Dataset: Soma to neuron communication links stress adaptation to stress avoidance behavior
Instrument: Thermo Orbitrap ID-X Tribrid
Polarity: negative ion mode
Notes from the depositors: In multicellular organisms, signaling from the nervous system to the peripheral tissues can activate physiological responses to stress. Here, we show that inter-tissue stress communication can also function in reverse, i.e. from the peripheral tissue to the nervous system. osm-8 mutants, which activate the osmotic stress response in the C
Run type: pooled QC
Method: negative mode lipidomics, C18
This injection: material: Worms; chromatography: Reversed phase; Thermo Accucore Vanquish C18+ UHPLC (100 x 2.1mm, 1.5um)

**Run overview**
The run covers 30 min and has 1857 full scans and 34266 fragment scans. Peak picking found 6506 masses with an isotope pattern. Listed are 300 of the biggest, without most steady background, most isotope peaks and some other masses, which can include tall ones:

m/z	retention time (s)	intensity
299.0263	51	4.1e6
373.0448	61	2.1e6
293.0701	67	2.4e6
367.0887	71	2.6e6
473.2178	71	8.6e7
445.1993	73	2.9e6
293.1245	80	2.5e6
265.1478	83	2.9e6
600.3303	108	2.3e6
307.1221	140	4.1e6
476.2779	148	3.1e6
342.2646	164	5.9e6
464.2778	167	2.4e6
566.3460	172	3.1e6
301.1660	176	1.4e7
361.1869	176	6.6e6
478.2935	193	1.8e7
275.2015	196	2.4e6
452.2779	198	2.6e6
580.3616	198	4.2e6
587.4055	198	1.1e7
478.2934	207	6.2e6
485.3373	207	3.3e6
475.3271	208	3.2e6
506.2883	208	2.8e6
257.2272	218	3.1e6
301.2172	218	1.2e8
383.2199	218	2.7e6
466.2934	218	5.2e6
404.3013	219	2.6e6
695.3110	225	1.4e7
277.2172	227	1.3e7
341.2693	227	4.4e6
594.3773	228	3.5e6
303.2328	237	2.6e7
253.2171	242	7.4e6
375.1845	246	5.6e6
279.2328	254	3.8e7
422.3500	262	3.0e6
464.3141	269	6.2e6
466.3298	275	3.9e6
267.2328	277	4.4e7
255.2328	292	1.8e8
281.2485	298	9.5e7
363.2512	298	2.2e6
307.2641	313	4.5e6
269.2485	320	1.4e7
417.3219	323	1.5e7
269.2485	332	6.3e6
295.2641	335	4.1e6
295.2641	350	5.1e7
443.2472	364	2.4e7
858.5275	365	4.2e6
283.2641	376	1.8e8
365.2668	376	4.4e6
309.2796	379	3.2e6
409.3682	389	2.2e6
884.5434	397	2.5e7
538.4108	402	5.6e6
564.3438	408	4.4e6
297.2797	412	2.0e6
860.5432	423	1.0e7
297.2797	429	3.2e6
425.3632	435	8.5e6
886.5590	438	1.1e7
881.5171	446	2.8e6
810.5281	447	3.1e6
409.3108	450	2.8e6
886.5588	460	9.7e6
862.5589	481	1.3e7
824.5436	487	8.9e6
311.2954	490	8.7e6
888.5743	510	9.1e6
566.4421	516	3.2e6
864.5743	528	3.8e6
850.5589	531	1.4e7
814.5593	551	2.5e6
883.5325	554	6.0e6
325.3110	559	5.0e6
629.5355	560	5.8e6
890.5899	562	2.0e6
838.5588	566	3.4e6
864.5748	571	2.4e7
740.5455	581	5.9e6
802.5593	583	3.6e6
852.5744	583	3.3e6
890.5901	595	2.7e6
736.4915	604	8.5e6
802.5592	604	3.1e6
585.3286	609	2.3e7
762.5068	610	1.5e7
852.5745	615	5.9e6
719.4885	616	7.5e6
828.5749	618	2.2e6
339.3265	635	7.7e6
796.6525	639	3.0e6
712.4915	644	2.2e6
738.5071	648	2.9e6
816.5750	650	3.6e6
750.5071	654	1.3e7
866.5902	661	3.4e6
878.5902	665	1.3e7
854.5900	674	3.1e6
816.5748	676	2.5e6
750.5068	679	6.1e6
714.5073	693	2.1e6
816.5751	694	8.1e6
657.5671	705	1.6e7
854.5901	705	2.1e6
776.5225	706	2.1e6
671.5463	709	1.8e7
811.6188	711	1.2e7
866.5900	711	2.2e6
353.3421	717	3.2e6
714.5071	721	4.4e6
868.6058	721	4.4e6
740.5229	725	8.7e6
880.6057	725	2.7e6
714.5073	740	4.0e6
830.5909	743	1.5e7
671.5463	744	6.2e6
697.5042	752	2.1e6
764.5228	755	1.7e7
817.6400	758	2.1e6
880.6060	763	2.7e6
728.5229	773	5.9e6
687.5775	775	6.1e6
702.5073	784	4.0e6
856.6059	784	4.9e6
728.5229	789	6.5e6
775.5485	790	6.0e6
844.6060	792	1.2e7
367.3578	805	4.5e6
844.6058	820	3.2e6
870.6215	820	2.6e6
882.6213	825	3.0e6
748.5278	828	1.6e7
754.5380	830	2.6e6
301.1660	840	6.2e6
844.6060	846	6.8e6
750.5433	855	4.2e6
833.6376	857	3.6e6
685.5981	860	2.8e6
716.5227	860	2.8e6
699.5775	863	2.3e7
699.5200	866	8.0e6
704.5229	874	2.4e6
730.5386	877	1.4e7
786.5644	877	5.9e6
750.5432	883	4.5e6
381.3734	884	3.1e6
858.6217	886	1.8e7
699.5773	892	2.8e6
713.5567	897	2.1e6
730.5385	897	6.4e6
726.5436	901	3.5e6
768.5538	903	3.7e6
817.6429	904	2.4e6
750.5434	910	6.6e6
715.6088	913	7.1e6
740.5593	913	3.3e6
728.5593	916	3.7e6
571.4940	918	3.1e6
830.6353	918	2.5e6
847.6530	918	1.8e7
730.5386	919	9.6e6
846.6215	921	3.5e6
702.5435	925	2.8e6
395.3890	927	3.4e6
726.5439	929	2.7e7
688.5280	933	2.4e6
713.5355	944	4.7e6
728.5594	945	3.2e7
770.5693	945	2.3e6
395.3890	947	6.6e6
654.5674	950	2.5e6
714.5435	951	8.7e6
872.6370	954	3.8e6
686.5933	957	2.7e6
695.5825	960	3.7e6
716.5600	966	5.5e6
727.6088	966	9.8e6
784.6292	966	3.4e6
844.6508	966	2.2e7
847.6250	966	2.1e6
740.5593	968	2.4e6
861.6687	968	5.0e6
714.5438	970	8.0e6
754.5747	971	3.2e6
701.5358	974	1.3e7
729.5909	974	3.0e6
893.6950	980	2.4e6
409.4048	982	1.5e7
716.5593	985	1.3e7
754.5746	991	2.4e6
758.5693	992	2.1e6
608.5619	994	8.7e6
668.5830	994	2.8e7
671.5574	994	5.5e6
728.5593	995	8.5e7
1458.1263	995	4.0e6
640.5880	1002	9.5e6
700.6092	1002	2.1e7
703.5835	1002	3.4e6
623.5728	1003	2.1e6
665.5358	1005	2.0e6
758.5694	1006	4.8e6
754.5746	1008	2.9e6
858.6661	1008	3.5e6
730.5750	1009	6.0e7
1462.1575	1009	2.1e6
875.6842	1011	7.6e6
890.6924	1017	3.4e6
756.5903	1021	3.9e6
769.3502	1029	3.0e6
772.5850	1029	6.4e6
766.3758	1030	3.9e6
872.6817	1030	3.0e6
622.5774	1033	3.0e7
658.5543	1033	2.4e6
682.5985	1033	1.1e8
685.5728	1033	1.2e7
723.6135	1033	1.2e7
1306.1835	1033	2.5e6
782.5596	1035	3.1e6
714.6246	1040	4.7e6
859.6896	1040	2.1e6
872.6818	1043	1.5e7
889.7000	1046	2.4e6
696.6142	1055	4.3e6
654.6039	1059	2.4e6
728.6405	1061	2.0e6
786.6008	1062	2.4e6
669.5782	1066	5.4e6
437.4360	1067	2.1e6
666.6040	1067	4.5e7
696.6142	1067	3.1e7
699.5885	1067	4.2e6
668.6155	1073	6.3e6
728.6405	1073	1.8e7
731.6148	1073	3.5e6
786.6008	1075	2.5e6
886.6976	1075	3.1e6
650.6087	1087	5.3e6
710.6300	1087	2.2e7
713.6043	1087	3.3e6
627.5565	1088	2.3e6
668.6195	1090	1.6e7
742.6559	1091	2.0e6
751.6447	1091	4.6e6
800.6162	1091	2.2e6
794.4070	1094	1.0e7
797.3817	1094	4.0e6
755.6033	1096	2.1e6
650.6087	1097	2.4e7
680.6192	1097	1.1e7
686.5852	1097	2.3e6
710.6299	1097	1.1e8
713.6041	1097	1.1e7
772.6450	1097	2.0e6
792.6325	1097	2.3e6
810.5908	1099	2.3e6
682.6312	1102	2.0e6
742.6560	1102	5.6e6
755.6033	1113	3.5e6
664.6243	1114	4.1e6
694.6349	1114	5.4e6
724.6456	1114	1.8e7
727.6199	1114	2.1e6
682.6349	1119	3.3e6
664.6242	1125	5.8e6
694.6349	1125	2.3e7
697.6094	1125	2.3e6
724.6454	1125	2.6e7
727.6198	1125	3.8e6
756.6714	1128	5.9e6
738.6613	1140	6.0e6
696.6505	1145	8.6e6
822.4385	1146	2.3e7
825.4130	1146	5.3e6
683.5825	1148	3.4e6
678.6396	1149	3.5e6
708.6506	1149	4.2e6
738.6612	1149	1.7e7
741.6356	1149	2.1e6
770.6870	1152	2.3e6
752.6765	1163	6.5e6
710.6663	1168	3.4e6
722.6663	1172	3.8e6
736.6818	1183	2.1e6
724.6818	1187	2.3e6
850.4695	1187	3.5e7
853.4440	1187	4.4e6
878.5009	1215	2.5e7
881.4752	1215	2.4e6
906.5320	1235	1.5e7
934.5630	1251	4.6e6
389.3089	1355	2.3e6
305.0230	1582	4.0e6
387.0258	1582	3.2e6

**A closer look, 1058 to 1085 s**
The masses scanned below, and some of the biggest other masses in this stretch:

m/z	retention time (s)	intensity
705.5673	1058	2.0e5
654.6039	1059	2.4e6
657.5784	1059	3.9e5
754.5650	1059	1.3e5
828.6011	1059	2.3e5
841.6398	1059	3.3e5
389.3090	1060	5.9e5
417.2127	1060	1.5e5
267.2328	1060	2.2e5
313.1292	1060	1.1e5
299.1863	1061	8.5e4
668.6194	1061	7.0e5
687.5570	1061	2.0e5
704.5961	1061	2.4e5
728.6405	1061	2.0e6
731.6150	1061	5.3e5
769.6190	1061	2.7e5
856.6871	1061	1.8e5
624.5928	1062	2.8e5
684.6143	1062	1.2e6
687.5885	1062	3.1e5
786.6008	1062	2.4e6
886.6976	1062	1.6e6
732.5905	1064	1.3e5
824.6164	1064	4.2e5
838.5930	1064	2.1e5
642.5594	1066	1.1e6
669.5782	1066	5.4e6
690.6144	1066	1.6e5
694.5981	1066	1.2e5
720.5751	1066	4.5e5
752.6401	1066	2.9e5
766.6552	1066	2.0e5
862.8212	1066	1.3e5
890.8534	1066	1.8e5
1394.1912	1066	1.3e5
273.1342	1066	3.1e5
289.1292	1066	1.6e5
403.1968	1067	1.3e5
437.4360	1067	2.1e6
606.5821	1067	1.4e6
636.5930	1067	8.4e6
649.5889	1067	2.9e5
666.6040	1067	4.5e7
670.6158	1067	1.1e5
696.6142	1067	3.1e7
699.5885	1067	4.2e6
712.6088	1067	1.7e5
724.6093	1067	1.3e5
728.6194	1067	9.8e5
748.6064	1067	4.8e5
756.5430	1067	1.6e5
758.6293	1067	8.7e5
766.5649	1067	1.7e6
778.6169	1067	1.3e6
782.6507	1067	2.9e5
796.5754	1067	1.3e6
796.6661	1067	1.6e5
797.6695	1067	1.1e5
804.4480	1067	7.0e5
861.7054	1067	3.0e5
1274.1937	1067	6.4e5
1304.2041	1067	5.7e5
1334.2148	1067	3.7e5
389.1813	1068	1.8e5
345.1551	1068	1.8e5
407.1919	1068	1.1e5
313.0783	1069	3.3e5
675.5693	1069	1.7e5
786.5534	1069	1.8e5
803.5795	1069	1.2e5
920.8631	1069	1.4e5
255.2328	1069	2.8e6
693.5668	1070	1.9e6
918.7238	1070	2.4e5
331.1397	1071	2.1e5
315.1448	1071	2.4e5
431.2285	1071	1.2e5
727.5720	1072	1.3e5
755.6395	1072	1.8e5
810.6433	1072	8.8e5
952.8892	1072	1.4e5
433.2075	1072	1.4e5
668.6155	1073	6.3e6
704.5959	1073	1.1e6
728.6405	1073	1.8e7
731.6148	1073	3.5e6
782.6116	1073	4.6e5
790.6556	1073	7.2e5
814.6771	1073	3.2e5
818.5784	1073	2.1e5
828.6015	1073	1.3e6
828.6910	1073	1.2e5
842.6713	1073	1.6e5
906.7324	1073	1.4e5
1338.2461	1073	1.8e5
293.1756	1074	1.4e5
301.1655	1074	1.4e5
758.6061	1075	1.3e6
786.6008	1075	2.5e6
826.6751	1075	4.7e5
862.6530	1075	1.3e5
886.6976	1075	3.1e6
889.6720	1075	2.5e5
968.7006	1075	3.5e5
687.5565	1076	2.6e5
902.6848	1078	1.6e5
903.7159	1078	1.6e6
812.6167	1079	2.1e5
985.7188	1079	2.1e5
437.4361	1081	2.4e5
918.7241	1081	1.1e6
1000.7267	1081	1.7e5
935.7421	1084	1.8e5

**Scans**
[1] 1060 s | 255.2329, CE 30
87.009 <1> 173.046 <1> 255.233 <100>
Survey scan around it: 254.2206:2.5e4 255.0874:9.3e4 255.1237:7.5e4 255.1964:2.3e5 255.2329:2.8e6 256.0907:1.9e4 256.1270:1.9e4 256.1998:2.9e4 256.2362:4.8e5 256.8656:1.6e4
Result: Composition C16H31O2-; not identified further. Possibly formed in the source.

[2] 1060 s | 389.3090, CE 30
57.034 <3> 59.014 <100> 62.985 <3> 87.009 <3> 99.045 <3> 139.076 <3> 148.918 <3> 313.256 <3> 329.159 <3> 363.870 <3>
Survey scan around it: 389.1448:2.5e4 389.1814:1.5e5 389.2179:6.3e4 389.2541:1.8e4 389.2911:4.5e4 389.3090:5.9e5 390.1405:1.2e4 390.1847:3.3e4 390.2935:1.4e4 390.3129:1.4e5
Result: Formula candidates: C22H45O3S- 0.75. The first would be C22H46O3S as [M-H]-.

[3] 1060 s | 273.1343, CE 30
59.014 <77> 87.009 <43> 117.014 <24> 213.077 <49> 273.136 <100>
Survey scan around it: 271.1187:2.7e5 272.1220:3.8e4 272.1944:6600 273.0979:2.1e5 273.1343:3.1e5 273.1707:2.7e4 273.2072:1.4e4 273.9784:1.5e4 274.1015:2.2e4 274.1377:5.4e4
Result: Composition C13H21O6-; not identified further. A better scan would help confirm this.
Peaks:
273.136 = C13H21O6- precursor
213.077 = C10H13O5- (C3H8O lost)
87.009 = C3H3O3- (C10H18O3 lost)
59.014 = C2H3O2-

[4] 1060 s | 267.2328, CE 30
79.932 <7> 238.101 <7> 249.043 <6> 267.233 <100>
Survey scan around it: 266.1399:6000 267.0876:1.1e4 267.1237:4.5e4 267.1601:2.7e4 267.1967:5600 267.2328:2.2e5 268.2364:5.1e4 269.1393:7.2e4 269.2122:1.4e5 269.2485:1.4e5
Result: Best ion formula, uncertain: C17H31O2-. A better scan would help confirm this.

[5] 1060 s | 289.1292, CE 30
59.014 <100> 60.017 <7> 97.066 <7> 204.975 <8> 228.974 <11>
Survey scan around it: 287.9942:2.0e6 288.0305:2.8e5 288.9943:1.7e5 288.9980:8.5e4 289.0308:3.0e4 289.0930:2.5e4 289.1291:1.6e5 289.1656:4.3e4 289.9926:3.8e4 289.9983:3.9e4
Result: Best ion formula, uncertain: C13H21O7-. A better scan would help confirm this. The spectrum may be mixed.
Peaks:
97.066 = C6H9O- (C7H12O6 lost)
59.014 = C2H3O2-

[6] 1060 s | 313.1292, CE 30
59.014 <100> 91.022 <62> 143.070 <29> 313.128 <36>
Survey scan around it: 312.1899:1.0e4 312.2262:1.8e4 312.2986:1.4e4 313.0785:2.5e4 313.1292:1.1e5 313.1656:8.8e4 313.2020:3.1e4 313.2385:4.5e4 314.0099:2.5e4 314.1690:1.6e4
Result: Best ion formula, uncertain: C15H21O7-. Another ion of the same compound would help confirm this. The spectrum may be mixed.
Peaks:
313.128 = C15H21O7- precursor
59.014 = C2H3O2-

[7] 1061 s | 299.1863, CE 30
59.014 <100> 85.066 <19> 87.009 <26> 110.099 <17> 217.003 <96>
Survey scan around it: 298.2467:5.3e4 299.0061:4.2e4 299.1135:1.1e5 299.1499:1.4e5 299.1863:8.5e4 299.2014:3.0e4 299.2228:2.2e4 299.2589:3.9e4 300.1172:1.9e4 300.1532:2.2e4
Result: No confident match or formula. The spectrum may be mixed.

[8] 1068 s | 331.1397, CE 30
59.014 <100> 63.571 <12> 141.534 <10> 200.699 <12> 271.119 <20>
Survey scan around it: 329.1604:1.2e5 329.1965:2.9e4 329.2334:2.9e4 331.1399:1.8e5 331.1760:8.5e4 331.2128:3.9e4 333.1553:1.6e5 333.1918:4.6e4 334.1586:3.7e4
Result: Composition C15H23O8-; not identified further.
Peaks:
271.119 = C13H19O6- (C2H4O2 lost)
59.014 = C2H3O2-

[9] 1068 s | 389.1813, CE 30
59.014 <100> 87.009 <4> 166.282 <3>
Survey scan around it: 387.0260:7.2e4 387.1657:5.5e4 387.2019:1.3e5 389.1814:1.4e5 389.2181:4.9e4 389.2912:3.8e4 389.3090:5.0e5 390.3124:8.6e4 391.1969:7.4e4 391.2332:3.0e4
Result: Best ion formula, uncertain: C18H29O9-. The spectrum may be mixed.
Peaks:
59.014 = C2H3O2-

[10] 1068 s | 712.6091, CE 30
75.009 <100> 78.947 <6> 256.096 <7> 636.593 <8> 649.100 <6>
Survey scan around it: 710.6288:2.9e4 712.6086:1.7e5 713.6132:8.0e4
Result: Best ion formula, uncertain: C42H82NO7-. Another ion of the same compound would help confirm this.
Peaks:
636.593 = C40H78NO4- (C2H4O3 lost)
75.009 = C2H3O3-

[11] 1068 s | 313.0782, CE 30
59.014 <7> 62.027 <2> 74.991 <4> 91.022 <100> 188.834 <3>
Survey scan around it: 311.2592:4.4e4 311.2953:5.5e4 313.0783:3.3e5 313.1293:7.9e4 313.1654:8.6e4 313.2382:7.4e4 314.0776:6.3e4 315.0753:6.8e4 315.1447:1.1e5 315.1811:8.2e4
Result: Formula candidates: C11H21O6S2- 0.84. The first would be C11H22O6S2 as [M-H]-. Under C11H21O6S2-: fragments: 91.022 C3H7OS-, 74.991 C2H3OS-, 59.014 C2H3O2-.

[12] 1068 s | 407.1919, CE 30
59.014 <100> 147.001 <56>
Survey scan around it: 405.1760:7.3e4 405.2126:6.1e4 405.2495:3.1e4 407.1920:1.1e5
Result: Best ion formula, uncertain: C18H31O10-. A better scan would help confirm this.
Peaks:
59.014 = C2H3O2-

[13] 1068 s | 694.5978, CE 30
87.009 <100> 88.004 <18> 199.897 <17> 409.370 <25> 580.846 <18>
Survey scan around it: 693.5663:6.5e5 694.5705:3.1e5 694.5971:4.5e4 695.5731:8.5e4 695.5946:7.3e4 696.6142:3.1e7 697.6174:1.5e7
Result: Unknown. The spectrum may be mixed.

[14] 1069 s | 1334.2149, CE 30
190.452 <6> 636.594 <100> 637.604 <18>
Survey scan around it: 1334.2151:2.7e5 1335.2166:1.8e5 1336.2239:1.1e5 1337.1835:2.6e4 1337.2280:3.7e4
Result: Best ion formula, uncertain: C82H161N2O10-. Another ion of the same compound would help confirm this. Some main peaks are unassigned, so the spectrum may be mixed.

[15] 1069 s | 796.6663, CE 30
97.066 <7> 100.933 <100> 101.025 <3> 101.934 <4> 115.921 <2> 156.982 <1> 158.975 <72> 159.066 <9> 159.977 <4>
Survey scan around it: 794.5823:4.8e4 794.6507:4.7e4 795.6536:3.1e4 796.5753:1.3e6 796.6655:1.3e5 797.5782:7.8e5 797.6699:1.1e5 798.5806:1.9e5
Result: No annotation. The spectrum may be mixed.

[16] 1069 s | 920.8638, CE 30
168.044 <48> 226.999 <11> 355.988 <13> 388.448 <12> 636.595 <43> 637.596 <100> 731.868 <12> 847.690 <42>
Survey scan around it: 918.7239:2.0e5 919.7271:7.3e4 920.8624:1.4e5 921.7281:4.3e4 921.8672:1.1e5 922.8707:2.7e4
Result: Best ion formula, uncertain: C58H114NO6-. A better scan would help confirm this.

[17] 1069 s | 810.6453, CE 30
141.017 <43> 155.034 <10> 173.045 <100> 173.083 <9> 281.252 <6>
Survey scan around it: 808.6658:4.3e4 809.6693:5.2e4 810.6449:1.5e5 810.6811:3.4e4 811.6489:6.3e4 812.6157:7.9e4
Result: No annotation.

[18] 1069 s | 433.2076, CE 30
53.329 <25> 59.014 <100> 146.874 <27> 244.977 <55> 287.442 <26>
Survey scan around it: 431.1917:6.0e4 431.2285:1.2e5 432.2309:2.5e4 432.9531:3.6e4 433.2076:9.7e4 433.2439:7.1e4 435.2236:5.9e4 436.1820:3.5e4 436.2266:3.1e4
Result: Best ion formula, uncertain: C20H33O10-. Some main peaks are unassigned, so the spectrum may be mixed. The spectrum may be mixed.

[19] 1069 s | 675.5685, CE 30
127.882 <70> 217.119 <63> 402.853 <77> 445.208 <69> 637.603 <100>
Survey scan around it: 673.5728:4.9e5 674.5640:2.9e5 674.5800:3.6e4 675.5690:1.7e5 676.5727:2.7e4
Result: Likely inorganic or metal-containing ion.

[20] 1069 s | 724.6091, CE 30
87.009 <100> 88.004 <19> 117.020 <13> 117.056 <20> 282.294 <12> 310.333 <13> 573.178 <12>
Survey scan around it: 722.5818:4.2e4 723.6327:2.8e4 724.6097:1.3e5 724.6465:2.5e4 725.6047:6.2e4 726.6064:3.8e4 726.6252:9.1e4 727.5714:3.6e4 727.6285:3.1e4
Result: Formula candidates: C43H82NO7- 0.79. Under C43H82NO7-: assigned ions: 117.056 C5H9O3-, 117.020 C4H5O4-, 88.004 C2H2NO3-, 87.009 C3H3O3-.

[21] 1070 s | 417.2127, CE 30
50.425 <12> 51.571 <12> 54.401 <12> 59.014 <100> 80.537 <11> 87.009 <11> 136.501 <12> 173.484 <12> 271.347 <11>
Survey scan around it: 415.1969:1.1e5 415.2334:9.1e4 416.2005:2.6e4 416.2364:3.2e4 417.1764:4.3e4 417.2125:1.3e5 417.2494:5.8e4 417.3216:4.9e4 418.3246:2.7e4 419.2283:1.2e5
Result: Composition C20H33O9-; not identified further. The spectrum may be mixed.
Peaks:
87.009 = C3H3O3-
59.014 = C2H3O2-

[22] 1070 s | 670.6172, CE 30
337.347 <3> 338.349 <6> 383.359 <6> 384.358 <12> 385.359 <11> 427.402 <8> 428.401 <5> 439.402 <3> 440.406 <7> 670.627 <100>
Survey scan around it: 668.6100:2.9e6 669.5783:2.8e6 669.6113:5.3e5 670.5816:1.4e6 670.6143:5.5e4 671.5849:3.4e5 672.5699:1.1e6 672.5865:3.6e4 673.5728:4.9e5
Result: Best ion formula, uncertain: C41H82NO5-. What was isolated is the M+2 isotope of that ion. The spectrum may be mixed.

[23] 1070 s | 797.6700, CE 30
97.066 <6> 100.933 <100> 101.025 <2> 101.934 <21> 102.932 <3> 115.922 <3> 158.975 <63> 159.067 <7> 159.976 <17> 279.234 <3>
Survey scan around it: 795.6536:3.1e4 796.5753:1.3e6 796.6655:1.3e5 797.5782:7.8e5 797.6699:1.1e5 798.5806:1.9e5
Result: No confident match or formula. The spectrum may be mixed.

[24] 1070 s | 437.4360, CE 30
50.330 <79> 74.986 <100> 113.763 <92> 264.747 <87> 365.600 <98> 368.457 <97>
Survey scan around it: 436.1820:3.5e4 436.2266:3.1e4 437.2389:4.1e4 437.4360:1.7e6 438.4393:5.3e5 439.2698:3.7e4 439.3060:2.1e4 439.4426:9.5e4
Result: Best ion formula, uncertain: C29H57O2-. A better scan would help confirm this. Some main peaks are unassigned, so the spectrum may be mixed.

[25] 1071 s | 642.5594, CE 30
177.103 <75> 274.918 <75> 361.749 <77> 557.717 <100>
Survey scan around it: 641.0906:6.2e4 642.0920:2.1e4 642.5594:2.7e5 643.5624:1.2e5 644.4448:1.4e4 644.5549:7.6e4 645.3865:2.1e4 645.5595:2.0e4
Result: Likely inorganic or metal-containing ion.

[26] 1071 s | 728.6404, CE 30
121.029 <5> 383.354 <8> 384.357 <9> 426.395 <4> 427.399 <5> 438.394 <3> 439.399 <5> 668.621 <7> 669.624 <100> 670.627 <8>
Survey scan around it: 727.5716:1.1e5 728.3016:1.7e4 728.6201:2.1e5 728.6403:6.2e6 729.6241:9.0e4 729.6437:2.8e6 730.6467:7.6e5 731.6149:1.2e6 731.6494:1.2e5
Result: Composition C43H86NO7-; not identified further.

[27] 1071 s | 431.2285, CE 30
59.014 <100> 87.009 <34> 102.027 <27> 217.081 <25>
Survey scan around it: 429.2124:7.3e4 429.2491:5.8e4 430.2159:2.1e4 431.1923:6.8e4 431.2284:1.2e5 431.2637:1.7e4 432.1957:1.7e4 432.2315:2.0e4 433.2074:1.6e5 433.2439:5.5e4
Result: Composition C21H35O9-; not identified further. A better scan would help confirm this.
Peaks:
87.009 = C3H3O3-
59.014 = C2H3O2-

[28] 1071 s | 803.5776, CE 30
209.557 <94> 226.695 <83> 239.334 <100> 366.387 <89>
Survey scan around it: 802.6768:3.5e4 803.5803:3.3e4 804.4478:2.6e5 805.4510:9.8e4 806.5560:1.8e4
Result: Best ion formula, uncertain: C44H84O10P-. A better scan would help confirm this. Some main peaks are unassigned, so the spectrum may be mixed.

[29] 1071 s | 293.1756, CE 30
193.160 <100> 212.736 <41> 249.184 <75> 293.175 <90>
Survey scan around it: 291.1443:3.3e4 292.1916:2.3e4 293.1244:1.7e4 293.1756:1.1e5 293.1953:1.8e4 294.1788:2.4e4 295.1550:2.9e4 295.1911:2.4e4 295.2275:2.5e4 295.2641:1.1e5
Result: Composition C17H25O4-; not identified further. A better scan would help confirm this.

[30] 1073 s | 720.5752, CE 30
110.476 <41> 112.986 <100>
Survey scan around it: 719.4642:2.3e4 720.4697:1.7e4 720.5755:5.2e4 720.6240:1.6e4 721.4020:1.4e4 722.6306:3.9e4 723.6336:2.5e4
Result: Composition C41H77F3NO5-; not identified further. Likely class: Sphingolipids. Another ion of the same compound would help confirm this.
Peaks:
112.986 = C2F3O2-

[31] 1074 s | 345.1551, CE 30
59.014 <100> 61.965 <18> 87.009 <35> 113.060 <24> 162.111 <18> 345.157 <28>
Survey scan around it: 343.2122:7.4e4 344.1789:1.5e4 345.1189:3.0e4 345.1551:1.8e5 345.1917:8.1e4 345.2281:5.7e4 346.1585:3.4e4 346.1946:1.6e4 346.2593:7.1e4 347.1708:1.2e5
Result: Composition C16H25O8-; not identified further.
Peaks:
345.157 = C16H25O8- precursor
113.060 = C6H9O2-
87.009 = C3H3O3-
59.014 = C2H3O2-

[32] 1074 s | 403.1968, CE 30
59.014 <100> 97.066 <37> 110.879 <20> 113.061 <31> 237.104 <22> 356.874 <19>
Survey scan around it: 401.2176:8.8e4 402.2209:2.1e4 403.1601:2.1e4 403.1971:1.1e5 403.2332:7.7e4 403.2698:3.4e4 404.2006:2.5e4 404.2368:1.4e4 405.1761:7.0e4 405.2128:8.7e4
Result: Composition C19H31O9-; not identified further.
Peaks:
113.061 = C6H9O2-
97.066 = C6H9O-
59.014 = C2H3O2-

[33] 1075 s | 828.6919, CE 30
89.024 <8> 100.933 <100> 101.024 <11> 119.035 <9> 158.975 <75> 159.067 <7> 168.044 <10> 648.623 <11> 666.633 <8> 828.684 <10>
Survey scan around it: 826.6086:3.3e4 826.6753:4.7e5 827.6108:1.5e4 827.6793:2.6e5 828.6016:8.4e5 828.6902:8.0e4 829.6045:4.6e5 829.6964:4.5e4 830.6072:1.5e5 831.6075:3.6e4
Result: Best ion formula, uncertain: C48H94NO9-. Some main peaks are unassigned, so the spectrum may be mixed. The spectrum may be mixed.

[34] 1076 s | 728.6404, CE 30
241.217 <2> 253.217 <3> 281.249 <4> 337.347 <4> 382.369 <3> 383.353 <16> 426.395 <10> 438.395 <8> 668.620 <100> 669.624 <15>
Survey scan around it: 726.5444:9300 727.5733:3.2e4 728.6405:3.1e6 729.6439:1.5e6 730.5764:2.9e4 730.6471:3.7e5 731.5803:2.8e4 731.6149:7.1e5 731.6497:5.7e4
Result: Ion C43H86NO7-, likely [M+CH3COO]- of C41H83NO5; structure open. Likely class: Sphingolipids.
Peaks:
668.620 = C41H82NO5- (C2H4O2 lost)
438.395 = C27H52NO3-
426.395 = C26H52NO3-
383.353 = C24H47O3-
281.249 = C18H33O2-

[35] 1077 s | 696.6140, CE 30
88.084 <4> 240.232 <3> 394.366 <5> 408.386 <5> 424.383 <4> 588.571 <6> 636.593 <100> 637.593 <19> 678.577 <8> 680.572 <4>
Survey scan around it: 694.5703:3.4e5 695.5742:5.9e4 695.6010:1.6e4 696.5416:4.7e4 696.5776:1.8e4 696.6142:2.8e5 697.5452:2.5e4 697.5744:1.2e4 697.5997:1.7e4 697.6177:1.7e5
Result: Composition C42H82NO6-; not identified further.
Peaks:
636.593 = C40H78NO4- (C2H4O2 lost)
588.571 = C39H74NO2- (C3H8O4 lost)
408.386 = C26H50NO2-

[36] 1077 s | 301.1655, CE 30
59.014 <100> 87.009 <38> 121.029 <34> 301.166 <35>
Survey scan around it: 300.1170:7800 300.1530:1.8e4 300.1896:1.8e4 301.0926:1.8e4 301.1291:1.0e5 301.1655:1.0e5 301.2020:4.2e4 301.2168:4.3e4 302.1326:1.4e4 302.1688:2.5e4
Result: Composition C15H25O6-; not identified further.
Peaks:
301.166 = C15H25O6- precursor
121.029 = C7H5O2-
87.009 = C3H3O3-
59.014 = C2H3O2-

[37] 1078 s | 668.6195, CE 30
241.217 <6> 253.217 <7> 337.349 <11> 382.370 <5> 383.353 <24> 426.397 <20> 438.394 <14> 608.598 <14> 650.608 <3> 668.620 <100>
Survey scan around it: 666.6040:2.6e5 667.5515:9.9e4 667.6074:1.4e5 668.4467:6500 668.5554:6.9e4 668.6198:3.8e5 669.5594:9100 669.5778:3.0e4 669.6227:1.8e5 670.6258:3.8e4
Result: Composition C41H82NO5-; not identified further. Likely class: Sphingolipids.
Peaks:
668.620 = C41H82NO5- precursor
650.608 = C41H80NO4- (H2O lost)
608.598 = C39H78NO3- (C2H4O2 lost)
438.394 = C27H52NO3-
383.353 = C24H47O3-
382.370 = C24H48NO2-
253.217 = C16H29O2-
241.217 = C15H29O2-

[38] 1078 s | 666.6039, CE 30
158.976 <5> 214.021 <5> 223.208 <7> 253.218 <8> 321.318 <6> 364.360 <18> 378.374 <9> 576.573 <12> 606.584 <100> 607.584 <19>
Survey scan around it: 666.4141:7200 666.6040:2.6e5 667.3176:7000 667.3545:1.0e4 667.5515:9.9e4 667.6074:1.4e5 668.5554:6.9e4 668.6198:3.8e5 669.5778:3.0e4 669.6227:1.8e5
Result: Comes out with scan 10, and the two masses fit one molecule, C41H81NO5, as [M+HCOO]- there and [M-H]- here. So this ion is probably C41H80NO5-.
Peaks:
606.584 = C39H76NO3- (C2H4O2 lost)
576.573 = C38H74NO2- (C3H6O3 lost)
378.374 = C25H48NO-
253.218 = C16H29O2-
223.208 = C15H27O-

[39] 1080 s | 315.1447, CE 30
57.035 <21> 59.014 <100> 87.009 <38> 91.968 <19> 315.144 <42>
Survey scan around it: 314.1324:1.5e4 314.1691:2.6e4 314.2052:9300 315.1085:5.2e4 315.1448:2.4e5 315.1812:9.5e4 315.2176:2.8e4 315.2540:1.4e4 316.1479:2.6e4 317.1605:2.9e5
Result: Composition C15H23O7-; not identified further. A better scan would help confirm this.
Peaks:
315.144 = C15H23O7- precursor
87.009 = C3H3O3-
59.014 = C2H3O2-
57.035 = C3H5O-

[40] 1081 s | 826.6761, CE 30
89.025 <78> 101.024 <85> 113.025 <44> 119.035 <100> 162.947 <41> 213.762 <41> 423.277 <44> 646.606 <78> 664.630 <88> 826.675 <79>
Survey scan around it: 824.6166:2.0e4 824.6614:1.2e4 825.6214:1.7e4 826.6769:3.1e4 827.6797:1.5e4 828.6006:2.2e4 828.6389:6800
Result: Probably HexCer 42:1;O3, C48H93NO9, as [M-H]-.
Peaks:
826.675 = C48H92NO9- precursor
646.606 = C46H78O-•
423.277 = C27H37NO3-•
119.035 = C4H7O4-
113.025 = C5H5O3-
101.024 = C4H5O3-
89.025 = C3H5O3-

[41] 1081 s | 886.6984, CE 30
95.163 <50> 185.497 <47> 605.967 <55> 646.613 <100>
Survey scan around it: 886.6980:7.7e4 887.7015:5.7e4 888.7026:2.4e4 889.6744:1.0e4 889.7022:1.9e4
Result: Composition C50H96NO11-; not identified further. A better scan would help confirm this. Some main peaks are unassigned, so the spectrum may be mixed.

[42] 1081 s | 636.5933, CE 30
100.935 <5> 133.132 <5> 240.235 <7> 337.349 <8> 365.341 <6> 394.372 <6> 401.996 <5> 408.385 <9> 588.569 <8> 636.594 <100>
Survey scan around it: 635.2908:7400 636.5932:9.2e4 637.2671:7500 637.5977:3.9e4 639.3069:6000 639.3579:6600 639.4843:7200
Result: Appears at about the same time as scan 35, and the two masses fit one molecule, C40H79NO4, as [M+CH3COO]- there and [M-H]- here. A weak lead: Cer 40:1;O3, C40H79NO4, [M-H]-.

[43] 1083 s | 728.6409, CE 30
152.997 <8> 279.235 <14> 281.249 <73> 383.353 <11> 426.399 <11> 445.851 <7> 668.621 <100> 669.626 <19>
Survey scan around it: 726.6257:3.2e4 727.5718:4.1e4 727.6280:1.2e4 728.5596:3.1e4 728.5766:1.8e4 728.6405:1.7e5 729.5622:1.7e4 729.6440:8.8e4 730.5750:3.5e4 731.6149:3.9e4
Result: Ion C43H86NO7-, likely [M+CH3COO]- of C41H83NO5; structure open. Likely class: Sphingolipids.
Peaks:
668.621 = C41H82NO5- (C2H4O2 lost)
383.353 = C24H47O3-
281.249 = C18H33O2-

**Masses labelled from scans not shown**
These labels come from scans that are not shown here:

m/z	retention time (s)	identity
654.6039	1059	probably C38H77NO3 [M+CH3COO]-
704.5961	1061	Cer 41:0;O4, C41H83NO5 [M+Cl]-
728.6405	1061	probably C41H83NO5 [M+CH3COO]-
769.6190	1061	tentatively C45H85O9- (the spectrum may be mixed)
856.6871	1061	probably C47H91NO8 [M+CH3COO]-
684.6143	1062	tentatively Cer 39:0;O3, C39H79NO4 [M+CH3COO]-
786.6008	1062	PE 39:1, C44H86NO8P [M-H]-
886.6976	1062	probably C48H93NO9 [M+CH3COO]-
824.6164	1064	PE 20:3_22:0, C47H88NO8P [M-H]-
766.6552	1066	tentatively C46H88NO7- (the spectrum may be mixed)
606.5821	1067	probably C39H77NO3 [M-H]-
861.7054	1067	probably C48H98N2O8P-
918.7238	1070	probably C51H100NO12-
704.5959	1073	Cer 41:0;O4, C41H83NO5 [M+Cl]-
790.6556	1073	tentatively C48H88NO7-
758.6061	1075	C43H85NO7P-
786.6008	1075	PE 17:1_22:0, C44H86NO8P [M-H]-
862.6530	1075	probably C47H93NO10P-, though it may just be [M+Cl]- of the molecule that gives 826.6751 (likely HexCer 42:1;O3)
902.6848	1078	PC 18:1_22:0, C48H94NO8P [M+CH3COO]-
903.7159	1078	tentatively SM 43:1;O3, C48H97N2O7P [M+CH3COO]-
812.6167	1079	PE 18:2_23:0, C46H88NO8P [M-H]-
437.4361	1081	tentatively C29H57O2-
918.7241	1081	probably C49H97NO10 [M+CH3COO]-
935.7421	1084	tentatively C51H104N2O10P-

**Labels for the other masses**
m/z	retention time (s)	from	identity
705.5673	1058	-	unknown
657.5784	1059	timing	probably [M+NO3]- of the molecule that gives 654.6039 (C38H77NO3)
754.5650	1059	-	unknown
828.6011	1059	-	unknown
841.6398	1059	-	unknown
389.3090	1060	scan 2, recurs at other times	unknown (perhaps background, or a peak's tail)
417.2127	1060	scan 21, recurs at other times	C20H33O9- (the spectrum may be mixed) (perhaps background, or a peak's tail)
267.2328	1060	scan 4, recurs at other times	tentatively C17H31O2- (perhaps background, or a peak's tail)
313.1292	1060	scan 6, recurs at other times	tentatively C15H21O7- (the spectrum may be mixed) (perhaps background, or a peak's tail)
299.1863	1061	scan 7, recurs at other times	unknown (perhaps background, or a peak's tail)
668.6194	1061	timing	probably [M-H]- of the molecule that gives 704.5961 (Cer 41:0;O4)
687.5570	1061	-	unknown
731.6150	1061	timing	probably [M+NO3]- of the molecule that gives 704.5961 (Cer 41:0;O4)
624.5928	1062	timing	probably [M-H]- of the molecule that gives 684.6143 (tentatively Cer 39:0;O3)
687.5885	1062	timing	probably [M+NO3]- of the molecule that gives 684.6143 (tentatively Cer 39:0;O3)
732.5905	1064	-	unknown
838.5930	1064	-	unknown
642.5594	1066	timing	probably [M+Cl]- of the molecule that gives 606.5821 (C39H77NO3)
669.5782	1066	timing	probably [M+NO3]- of the molecule that gives 606.5821 (C39H77NO3)
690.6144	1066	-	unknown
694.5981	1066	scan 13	unknown
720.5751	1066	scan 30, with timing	probably [M+CF3COO]- of the molecule that gives 606.5821 (C39H77NO3)
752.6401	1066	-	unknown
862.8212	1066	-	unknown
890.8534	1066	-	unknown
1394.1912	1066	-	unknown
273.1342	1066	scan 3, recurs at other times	probably C13H21O6- (perhaps background, or a peak's tail)
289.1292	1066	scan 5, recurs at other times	tentatively C13H21O7- (the spectrum may be mixed) (perhaps background, or a peak's tail)
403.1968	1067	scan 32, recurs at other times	C19H31O9- (perhaps background, or a peak's tail)
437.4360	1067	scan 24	tentatively C29H57O2- (the spectrum may be mixed)
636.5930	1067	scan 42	tentatively Cer 40:1;O3, C40H79NO4 [M-H]-
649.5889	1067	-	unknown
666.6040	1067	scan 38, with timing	probably [M-H]- of the molecule that gives 712.6088 (tentatively C41H81NO5)
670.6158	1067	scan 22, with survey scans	probably an isotope peak of 668.6155
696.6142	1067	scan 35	C42H82NO6-
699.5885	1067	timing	probably [M+NO3]- of the molecule that gives 636.5930 (tentatively Cer 40:1;O3)
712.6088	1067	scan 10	tentatively C42H82NO7-, which with 666.6040 and 748.6064 fits [M+HCOO]- of C41H81NO5
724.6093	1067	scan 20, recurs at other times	unknown (perhaps background, or a peak's tail)
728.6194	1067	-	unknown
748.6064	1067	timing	probably [M-H+CH3COONa]- of the molecule that gives 712.6088 (tentatively C41H81NO5)
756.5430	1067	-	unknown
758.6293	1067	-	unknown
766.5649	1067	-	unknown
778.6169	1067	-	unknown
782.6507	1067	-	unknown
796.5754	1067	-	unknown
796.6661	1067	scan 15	unknown
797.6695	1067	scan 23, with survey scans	probably an isotope peak of 796.6661
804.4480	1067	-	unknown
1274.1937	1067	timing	probably [2M-H]- of the molecule that gives 636.5930 (tentatively Cer 40:1;O3)
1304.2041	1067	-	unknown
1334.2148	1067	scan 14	tentatively C82H161N2O10- (the spectrum may be mixed)
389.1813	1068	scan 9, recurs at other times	tentatively C18H29O9- (the spectrum may be mixed) (perhaps background, or a peak's tail)
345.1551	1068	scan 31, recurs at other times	C16H25O8- (perhaps background, or a peak's tail)
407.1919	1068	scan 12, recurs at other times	tentatively C18H31O10- (perhaps background, or a peak's tail)
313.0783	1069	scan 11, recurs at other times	unknown (perhaps background, or a peak's tail)
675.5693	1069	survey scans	probably an isotope peak of 673.5729
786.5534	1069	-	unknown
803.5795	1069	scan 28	tentatively C44H84O10P- (the spectrum may be mixed)
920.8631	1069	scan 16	tentatively C58H114NO6-
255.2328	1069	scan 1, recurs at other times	probably C16H31O2- (perhaps background, or a peak's tail)
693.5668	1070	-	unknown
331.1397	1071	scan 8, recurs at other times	C15H23O8- (perhaps background, or a peak's tail)
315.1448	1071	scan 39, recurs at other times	probably C15H23O7- (perhaps background, or a peak's tail)
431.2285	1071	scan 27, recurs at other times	probably C21H35O9- (perhaps background, or a peak's tail)
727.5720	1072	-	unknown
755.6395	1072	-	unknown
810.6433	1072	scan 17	unknown
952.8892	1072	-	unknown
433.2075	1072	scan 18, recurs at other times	tentatively C20H33O10- (the spectrum may be mixed) (perhaps background, or a peak's tail)
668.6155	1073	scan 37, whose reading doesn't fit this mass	unknown
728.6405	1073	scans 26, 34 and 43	probably C41H83NO5 [M+CH3COO]-
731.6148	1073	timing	probably [M+NO3]- of the molecule that gives 704.5959 (Cer 41:0;O4)
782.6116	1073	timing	probably [M+CF3COO]- of the molecule that gives 704.5959 (Cer 41:0;O4)
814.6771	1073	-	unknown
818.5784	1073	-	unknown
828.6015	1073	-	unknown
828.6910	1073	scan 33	tentatively C48H94NO9- (the spectrum may be mixed)
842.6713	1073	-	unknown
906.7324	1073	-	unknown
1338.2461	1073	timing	probably [2M-H]- of the molecule that gives 704.5959 (Cer 41:0;O4)
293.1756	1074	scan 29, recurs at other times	probably C17H25O4- (perhaps background, or a peak's tail)
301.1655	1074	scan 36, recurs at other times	C15H25O6- (perhaps background, or a peak's tail)
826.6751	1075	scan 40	likely HexCer 42:1;O3, C48H93NO9 [M-H]-
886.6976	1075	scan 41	probably C50H96NO11- (the spectrum may be mixed)
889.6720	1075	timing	probably [M+NO3]- of the molecule that gives 826.6751 (likely HexCer 42:1;O3)
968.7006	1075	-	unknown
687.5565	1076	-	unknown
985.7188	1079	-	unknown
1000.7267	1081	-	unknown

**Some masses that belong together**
- At 1059 s, 2 masses probably come from one molecule, C38H77NO3: 654.6039 [M+CH3COO]- and 657.5784 [M+NO3]-.
- At 1061 s, 3 masses probably come from one molecule, Cer 41:0;O4 (C41H83NO5): 704.5961 [M+Cl]-, 668.6194 [M-H]- and 731.6150 [M+NO3]-.
- At 1062 s, 3 masses probably come from one molecule, tentatively Cer 39:0;O3 (C39H79NO4): 684.6143 [M+CH3COO]-, 624.5928 [M-H]- and 687.5885 [M+NO3]-.
- At 1067 s, 3 masses probably come from one molecule, tentatively Cer 40:1;O3 (C40H79NO4): 636.5930 [M-H]-, 699.5885 [M+NO3]- and 1274.1937 [2M-H]-.
- At 1067 s, 4 masses probably come from one molecule, C39H77NO3: 606.5821 [M-H]-, 642.5594 [M+Cl]-, 669.5782 [M+NO3]- and 720.5751 [M+CF3COO]-.
- At 1067 s, 3 masses probably come from one molecule, C41H81NO5: 712.6088 [M+HCOO]-, 666.6040 [M-H]- and 748.6064 [M-H+CH3COONa]-.
- At 1073 s, 4 masses probably come from one molecule, Cer 41:0;O4 (C41H83NO5): 704.5959 [M+Cl]-, 731.6148 [M+NO3]-, 782.6116 [M+CF3COO]- and 1338.2461 [2M-H]-.
- At 1075 s, 2 masses probably come from one molecule, likely HexCer 42:1;O3 (C48H93NO9): 826.6751 [M-H]- and 889.6720 [M+NO3]-.